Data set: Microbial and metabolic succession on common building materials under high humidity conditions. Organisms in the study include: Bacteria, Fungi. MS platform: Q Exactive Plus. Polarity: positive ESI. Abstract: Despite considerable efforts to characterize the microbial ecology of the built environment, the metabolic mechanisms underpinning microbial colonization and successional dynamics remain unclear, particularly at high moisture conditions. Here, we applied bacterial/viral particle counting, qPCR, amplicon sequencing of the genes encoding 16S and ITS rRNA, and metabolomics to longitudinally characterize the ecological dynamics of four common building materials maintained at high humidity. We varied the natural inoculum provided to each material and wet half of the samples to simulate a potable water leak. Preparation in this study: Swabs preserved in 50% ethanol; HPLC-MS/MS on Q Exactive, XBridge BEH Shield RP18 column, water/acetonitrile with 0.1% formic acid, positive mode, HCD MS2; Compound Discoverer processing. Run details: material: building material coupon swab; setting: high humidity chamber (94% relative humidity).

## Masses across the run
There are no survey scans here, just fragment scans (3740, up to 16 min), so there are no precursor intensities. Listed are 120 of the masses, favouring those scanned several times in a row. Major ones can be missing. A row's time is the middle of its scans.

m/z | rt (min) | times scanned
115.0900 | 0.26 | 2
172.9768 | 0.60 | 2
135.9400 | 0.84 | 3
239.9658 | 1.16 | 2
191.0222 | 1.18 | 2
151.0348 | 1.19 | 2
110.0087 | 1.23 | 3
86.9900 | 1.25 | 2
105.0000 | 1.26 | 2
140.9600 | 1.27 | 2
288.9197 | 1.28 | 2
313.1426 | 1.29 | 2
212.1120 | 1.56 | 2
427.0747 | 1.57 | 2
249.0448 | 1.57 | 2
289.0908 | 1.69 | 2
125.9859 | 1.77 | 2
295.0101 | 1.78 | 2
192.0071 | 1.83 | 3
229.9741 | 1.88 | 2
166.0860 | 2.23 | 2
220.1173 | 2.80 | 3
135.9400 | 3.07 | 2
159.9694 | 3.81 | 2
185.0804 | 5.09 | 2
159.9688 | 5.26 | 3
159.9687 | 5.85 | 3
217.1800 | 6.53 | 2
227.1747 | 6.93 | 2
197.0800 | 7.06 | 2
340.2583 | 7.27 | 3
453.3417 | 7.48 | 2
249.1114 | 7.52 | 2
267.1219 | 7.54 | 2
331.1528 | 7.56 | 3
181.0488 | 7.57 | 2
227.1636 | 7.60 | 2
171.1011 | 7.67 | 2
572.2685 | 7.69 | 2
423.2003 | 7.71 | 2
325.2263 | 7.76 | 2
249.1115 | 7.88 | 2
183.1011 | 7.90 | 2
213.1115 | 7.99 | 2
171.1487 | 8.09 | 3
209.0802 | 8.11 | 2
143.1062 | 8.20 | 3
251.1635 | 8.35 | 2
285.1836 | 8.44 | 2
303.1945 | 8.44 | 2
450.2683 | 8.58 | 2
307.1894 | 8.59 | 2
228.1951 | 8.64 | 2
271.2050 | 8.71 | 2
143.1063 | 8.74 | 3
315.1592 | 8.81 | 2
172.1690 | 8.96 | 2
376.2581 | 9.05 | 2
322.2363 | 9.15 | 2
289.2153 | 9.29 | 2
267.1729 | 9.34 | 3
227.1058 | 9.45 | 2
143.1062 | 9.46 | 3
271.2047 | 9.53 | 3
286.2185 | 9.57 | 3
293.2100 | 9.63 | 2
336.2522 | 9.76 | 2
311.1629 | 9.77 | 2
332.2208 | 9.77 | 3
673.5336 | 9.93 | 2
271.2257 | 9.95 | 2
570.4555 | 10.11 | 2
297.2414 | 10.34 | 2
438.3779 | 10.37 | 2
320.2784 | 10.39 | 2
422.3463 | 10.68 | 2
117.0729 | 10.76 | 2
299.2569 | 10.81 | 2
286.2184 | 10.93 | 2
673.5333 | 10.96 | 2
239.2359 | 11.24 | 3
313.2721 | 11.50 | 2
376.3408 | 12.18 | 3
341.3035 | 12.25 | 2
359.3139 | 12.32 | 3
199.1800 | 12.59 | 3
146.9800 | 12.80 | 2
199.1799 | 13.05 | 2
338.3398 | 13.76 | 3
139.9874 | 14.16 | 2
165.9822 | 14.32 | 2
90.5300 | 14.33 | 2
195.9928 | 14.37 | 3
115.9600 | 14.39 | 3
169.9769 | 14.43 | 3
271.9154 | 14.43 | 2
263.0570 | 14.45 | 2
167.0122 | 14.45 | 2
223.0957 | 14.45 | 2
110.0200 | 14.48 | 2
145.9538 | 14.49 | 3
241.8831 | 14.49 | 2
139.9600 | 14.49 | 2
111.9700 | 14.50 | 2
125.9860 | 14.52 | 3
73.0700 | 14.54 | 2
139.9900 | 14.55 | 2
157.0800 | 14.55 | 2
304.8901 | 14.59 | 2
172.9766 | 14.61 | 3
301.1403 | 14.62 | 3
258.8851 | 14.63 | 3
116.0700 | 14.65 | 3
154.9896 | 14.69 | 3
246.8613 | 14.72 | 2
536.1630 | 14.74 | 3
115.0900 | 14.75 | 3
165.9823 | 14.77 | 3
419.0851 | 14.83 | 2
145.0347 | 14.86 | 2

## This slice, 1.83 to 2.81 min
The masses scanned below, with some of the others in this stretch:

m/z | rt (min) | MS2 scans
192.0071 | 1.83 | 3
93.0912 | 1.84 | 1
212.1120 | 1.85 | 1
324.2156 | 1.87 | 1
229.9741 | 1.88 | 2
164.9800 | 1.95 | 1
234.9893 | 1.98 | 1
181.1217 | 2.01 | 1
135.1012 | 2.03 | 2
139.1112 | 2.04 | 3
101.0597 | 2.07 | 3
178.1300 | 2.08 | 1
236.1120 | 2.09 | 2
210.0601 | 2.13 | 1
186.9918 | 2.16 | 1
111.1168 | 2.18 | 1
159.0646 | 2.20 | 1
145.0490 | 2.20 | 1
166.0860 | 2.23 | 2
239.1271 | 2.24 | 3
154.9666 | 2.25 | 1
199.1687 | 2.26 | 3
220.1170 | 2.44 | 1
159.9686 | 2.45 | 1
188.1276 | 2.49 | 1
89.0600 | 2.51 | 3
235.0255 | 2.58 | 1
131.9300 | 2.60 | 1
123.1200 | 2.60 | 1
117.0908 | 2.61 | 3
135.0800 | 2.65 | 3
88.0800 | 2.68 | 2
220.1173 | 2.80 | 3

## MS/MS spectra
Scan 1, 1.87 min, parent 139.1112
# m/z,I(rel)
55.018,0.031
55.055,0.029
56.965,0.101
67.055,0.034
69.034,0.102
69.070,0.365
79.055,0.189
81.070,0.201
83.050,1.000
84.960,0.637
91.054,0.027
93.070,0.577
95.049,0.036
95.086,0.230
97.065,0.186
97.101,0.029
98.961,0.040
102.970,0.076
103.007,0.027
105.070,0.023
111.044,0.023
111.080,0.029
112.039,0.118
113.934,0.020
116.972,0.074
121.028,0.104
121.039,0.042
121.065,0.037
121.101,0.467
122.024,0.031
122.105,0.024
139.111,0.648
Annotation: Ion formula C9H15O+; adduct and structure open.
Peaks: 139.111: precursor | 121.101: C9H13+ loss of H2O | 97.065: C6H9O+ loss of C3H6 | 95.086: C7H11+ loss of C2H4O | 93.070: C7H9+ loss of C2H6O | 83.050: C5H7O+ loss of C4H8 | 81.070: C6H9+ loss of C3H6O | 79.055: C6H7+ loss of C3H8O | 69.070: C5H9+ loss of C4H6O | 69.034: C4H5O+ loss of C5H10
Possible structures for C9H14O [M+H]+ (probability): Trans,cis-2,6-Nonadienal, CCC=CCCC=CC=O 0.14 | 7-methyloct-6-en-1-yn-3-ol, C#CC(O)CCC=C(C)C 0.05 | CC(C)C1C=CC(=O)CC1 0.05 | not listed 0.76

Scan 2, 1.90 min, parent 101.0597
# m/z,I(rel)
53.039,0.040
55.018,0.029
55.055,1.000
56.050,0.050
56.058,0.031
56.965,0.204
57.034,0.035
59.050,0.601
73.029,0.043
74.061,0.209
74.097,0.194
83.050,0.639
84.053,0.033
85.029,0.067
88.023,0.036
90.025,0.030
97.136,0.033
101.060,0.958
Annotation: Ion C5H9O2+, likely [M+H]+ of C5H8O2; structure open.
Peaks: 101.060: precursor | 85.029: C4H5O2+ loss of CH4 | 83.050: C5H7O+ loss of H2O | 73.029: C3H5O2+ loss of C2H4 | 59.050: C3H7O+ loss of C2H2O | 55.055: C4H7+ loss of CH2O2
Possible structures for C5H8O2 [M+H]+ (probability): Acetylacetone, CC(=O)CC(C)=O 0.35 | 4-Oxopentanal, CC(=O)CCC=O 0.10 | Glutaraldehyde, O=CCCCC=O 0.09 | not listed 0.46

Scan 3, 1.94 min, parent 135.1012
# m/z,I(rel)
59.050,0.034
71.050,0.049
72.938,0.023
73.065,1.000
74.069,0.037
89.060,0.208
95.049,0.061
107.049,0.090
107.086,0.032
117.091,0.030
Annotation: Ion formula C6H15O3+; adduct and structure open. Likely class: Organooxygen compounds.
Peaks: 89.060: C4H9O2+ loss of C2H6O | 73.065: C4H9O+ loss of C2H6O2 | 71.050: C4H7O+

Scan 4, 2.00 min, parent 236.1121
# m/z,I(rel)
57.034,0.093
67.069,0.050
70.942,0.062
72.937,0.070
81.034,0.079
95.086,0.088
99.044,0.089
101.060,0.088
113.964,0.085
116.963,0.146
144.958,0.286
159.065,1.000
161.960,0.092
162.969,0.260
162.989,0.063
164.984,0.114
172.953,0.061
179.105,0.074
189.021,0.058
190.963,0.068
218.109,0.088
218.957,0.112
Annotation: Ion formula C9H18NO6+; adduct and structure open.
Peaks: 159.065: C7H11O4+ loss of C2H7NO2 | 101.060: C5H9O2+ loss of C4H9NO4 | 99.044: C5H7O2+ loss of C4H11NO4 | 95.086: C7H11+ loss of C2H7NO6 | 81.034: C5H5O+ | 57.034: C3H5O+ loss of C6H13NO5

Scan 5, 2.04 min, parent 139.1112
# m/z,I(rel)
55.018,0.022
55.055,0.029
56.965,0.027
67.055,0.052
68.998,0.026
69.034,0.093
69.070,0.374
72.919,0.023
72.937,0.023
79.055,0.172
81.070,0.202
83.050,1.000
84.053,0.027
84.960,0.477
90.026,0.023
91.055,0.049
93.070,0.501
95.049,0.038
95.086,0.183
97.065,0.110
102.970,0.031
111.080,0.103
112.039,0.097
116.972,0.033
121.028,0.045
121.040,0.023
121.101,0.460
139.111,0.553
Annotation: Ion formula C9H15O+; adduct and structure open.
Peaks: 139.111: precursor | 121.101: C9H13+ loss of H2O | 111.080: C7H11O+ loss of C2H4 | 97.065: C6H9O+ loss of C3H6 | 95.086: C7H11+ loss of C2H4O | 93.070: C7H9+ loss of C2H6O | 91.055: C7H7+ | 83.050: C5H7O+ loss of C4H8 | 81.070: C6H9+ loss of C3H6O | 79.055: C6H7+ loss of C3H8O | 69.070: C5H9+ loss of C4H6O | 69.034: C4H5O+ loss of C5H10 | 67.055: C5H7+ loss of C4H8O
Possible structures for C9H14O [M+H]+ (probability): Trans,cis-2,6-Nonadienal, CCC=CCCC=CC=O 0.14 | 7-methyloct-6-en-1-yn-3-ol, C#CC(O)CCC=C(C)C 0.05 | CC(C)C1C=CC(=O)CC1 0.05 | not listed 0.76

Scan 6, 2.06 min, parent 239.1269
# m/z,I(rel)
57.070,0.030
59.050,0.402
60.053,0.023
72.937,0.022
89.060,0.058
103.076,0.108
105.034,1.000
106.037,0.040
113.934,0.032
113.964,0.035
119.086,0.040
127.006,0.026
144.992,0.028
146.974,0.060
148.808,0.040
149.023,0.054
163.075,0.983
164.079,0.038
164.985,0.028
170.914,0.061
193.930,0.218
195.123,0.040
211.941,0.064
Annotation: Ion C13H19O4+, likely [M+H]+ of C13H18O4; structure open.
Peaks: 163.075: C10H11O2+ loss of C3H8O2 | 119.086: C9H11+ loss of C4H8O4 | 105.034: C7H5O+ loss of C6H14O3 | 103.076: C5H11O2+ loss of C8H8O2 | 89.060: C4H9O2+ loss of C9H10O2 | 59.050: C3H7O+ loss of C10H12O3
Possible structures for C13H18O4 [M+H]+ (probability): 2-[2-(2-methoxyethoxy)ethoxy]-1-phenylethanone, COCCOCCOCC(=O)c1ccccc1 0.14 | 1-(2-hydroxypropoxy)propan-2-yl benzoate, CC(O)COCC(C)OC(=O)c1ccccc1 0.09 | not listed 0.77

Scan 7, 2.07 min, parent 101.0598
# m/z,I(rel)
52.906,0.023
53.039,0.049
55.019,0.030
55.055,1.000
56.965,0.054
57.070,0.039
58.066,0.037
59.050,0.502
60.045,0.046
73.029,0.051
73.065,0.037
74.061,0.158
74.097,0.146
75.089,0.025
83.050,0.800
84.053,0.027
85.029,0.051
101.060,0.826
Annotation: Ion C5H9O2+, likely [M+H]+ of C5H8O2; structure open.
Peaks: 101.060: precursor | 85.029: C4H5O2+ loss of CH4 | 83.050: C5H7O+ loss of H2O | 73.029: C3H5O2+ loss of C2H4 | 59.050: C3H7O+ loss of C2H2O | 55.055: C4H7+ loss of CH2O2 | 53.039: C4H5+ loss of CH4O2
Possible structures for C5H8O2 [M+H]+ (probability): Acetylacetone, CC(=O)CC(C)=O 0.35 | 4-Oxopentanal, CC(=O)CCC=O 0.10 | Glutaraldehyde, O=CCCCC=O 0.09 | not listed 0.46

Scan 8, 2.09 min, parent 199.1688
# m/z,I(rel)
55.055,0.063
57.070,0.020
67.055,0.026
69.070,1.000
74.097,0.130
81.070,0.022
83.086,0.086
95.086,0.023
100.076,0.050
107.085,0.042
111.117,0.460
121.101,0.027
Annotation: Ion C12H23O2+, likely [M+H]+ of C12H22O2; structure open.
Peaks: 111.117: C8H15+ loss of C4H8O2 | 107.085: C8H11+ | 83.086: C6H11+ loss of C6H12O2 | 69.070: C5H9+ loss of C7H14O2 | 55.055: C4H7+ loss of C8H16O2

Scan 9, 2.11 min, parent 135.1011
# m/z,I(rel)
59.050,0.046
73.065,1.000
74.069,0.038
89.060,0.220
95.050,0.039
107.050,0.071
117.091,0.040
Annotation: Ion formula C6H15O3+; adduct and structure open. Likely class: Organooxygen compounds.
Peaks: 89.060: C4H9O2+ loss of C2H6O | 73.065: C4H9O+ loss of C2H6O2 | 59.050: C3H7O+ loss of C3H8O2

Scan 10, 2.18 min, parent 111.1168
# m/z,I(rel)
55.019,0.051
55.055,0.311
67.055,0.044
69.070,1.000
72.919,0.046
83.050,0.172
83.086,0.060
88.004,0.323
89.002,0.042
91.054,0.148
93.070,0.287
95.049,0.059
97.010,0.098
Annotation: Ion formula C8H15+; adduct and structure open.
Peaks: 83.086: C6H11+ loss of C2H4 | 69.070: C5H9+ loss of C3H6 | 67.055: C5H7+ loss of C3H8 | 55.055: C4H7+ loss of C4H8

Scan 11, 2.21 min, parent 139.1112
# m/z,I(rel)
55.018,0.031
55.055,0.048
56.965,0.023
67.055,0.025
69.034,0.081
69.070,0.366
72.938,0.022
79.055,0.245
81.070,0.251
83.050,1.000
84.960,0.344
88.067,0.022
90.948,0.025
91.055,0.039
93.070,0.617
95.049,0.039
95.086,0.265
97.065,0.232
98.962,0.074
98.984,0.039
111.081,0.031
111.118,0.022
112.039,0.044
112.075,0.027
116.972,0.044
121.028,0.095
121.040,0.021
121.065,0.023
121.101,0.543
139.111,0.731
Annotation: Ion formula C9H15O+; adduct and structure open.
Peaks: 139.111: precursor | 121.101: C9H13+ loss of H2O | 97.065: C6H9O+ loss of C3H6 | 95.086: C7H11+ loss of C2H4O | 93.070: C7H9+ loss of C2H6O | 83.050: C5H7O+ loss of C4H8 | 81.070: C6H9+ loss of C3H6O | 79.055: C6H7+ loss of C3H8O | 69.070: C5H9+ loss of C4H6O | 69.034: C4H5O+ loss of C5H10 | 55.055: C4H7+ loss of C5H8O

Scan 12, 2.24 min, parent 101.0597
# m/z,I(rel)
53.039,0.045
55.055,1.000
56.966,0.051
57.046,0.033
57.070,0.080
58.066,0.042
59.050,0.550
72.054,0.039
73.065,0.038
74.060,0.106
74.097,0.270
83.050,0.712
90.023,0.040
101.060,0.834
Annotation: Ion formula C5H9O2+; adduct and structure open. May be an in-source fragment.
Peaks: 101.060: precursor | 83.050: C5H7O+ loss of H2O | 59.050: C3H7O+ loss of C2H2O | 57.070: C4H9+ loss of CO2 | 55.055: C4H7+ loss of CH2O2 | 53.039: C4H5+ loss of CH4O2

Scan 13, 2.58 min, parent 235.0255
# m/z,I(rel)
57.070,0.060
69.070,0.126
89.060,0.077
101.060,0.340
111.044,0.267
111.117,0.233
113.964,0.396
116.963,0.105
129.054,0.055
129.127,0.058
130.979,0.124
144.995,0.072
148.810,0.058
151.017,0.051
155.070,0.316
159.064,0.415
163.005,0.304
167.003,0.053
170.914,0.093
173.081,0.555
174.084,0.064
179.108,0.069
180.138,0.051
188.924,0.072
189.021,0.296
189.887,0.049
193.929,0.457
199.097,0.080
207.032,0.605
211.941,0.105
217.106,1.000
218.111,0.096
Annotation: Reads as iron adduct ion (FeC7H15O5+).

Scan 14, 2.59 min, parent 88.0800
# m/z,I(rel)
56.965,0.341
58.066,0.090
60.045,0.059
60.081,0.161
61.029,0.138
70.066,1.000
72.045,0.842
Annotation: Unknown.

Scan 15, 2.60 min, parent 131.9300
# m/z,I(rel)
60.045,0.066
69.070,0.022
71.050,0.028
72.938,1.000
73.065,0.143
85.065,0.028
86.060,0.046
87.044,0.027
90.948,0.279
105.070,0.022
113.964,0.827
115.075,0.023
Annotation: Unknown.

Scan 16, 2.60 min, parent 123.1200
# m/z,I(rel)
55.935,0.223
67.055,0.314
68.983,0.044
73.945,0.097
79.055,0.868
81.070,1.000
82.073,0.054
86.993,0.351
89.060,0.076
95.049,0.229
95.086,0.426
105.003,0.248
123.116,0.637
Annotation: No annotation.

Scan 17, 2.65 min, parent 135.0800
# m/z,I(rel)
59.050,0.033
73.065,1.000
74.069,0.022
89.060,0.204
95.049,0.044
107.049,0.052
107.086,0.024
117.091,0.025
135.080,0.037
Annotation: Ion formula C9H11O+; adduct and structure open.

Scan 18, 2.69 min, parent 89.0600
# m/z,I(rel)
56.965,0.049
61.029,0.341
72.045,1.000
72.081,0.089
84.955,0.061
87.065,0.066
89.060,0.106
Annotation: Ion formula C4H9O2+; adduct and structure open. This scan alone may not settle the call. Much of the strong signal is not assigned to this ion.

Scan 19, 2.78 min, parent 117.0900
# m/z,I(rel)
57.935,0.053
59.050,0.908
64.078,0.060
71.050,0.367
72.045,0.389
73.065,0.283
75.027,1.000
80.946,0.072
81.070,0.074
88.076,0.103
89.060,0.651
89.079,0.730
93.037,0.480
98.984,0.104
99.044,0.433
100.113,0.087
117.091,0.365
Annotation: Ion formula C6H13O2+; adduct and structure open. Much of the strong signal is not assigned to this ion.

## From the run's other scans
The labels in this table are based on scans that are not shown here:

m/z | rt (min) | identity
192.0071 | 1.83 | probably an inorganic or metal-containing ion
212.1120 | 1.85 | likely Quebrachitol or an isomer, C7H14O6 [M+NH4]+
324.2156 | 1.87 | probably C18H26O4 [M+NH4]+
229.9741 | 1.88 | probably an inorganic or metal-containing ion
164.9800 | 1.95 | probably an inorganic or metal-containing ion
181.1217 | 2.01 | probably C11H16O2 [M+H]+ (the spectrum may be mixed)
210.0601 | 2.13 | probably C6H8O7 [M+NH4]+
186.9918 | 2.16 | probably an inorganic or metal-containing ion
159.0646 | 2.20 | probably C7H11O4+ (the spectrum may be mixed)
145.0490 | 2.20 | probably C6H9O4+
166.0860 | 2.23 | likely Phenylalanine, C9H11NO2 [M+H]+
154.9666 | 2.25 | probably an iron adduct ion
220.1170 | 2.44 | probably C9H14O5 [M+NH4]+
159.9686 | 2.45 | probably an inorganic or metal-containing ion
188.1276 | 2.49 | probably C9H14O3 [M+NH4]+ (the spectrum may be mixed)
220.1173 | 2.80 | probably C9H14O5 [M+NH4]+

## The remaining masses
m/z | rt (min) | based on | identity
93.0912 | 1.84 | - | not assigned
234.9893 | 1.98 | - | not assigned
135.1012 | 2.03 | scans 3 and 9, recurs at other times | C6H15O3+ (perhaps background, or a peak's tail)
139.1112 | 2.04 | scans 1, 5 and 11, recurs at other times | C9H15O+ (perhaps background, or a peak's tail)
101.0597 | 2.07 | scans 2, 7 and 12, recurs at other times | probably C5H8O2 [M+H]+ (perhaps background, or a peak's tail)
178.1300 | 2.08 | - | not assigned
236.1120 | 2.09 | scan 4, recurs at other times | C9H18NO6+ (perhaps background, or a peak's tail)
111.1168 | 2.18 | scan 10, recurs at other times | C8H15+ (perhaps background, or a peak's tail)
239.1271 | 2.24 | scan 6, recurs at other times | probably C13H18O4 [M+H]+ (perhaps background, or a peak's tail)
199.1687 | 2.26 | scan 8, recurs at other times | probably C12H22O2 [M+H]+ (perhaps background, or a peak's tail)
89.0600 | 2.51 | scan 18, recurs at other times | probably C4H9O2+ (the spectrum may be mixed) (perhaps background, or a peak's tail)
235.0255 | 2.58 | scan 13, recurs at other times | probably an iron adduct ion (perhaps background, or a peak's tail)
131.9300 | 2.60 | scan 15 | not assigned
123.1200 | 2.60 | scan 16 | not assigned
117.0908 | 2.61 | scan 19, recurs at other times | probably C6H13O2+ (the spectrum may be mixed) (perhaps background, or a peak's tail)
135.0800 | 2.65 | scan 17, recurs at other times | probably C9H11O+ (perhaps background, or a peak's tail)
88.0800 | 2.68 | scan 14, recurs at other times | not assigned (perhaps background, or a peak's tail)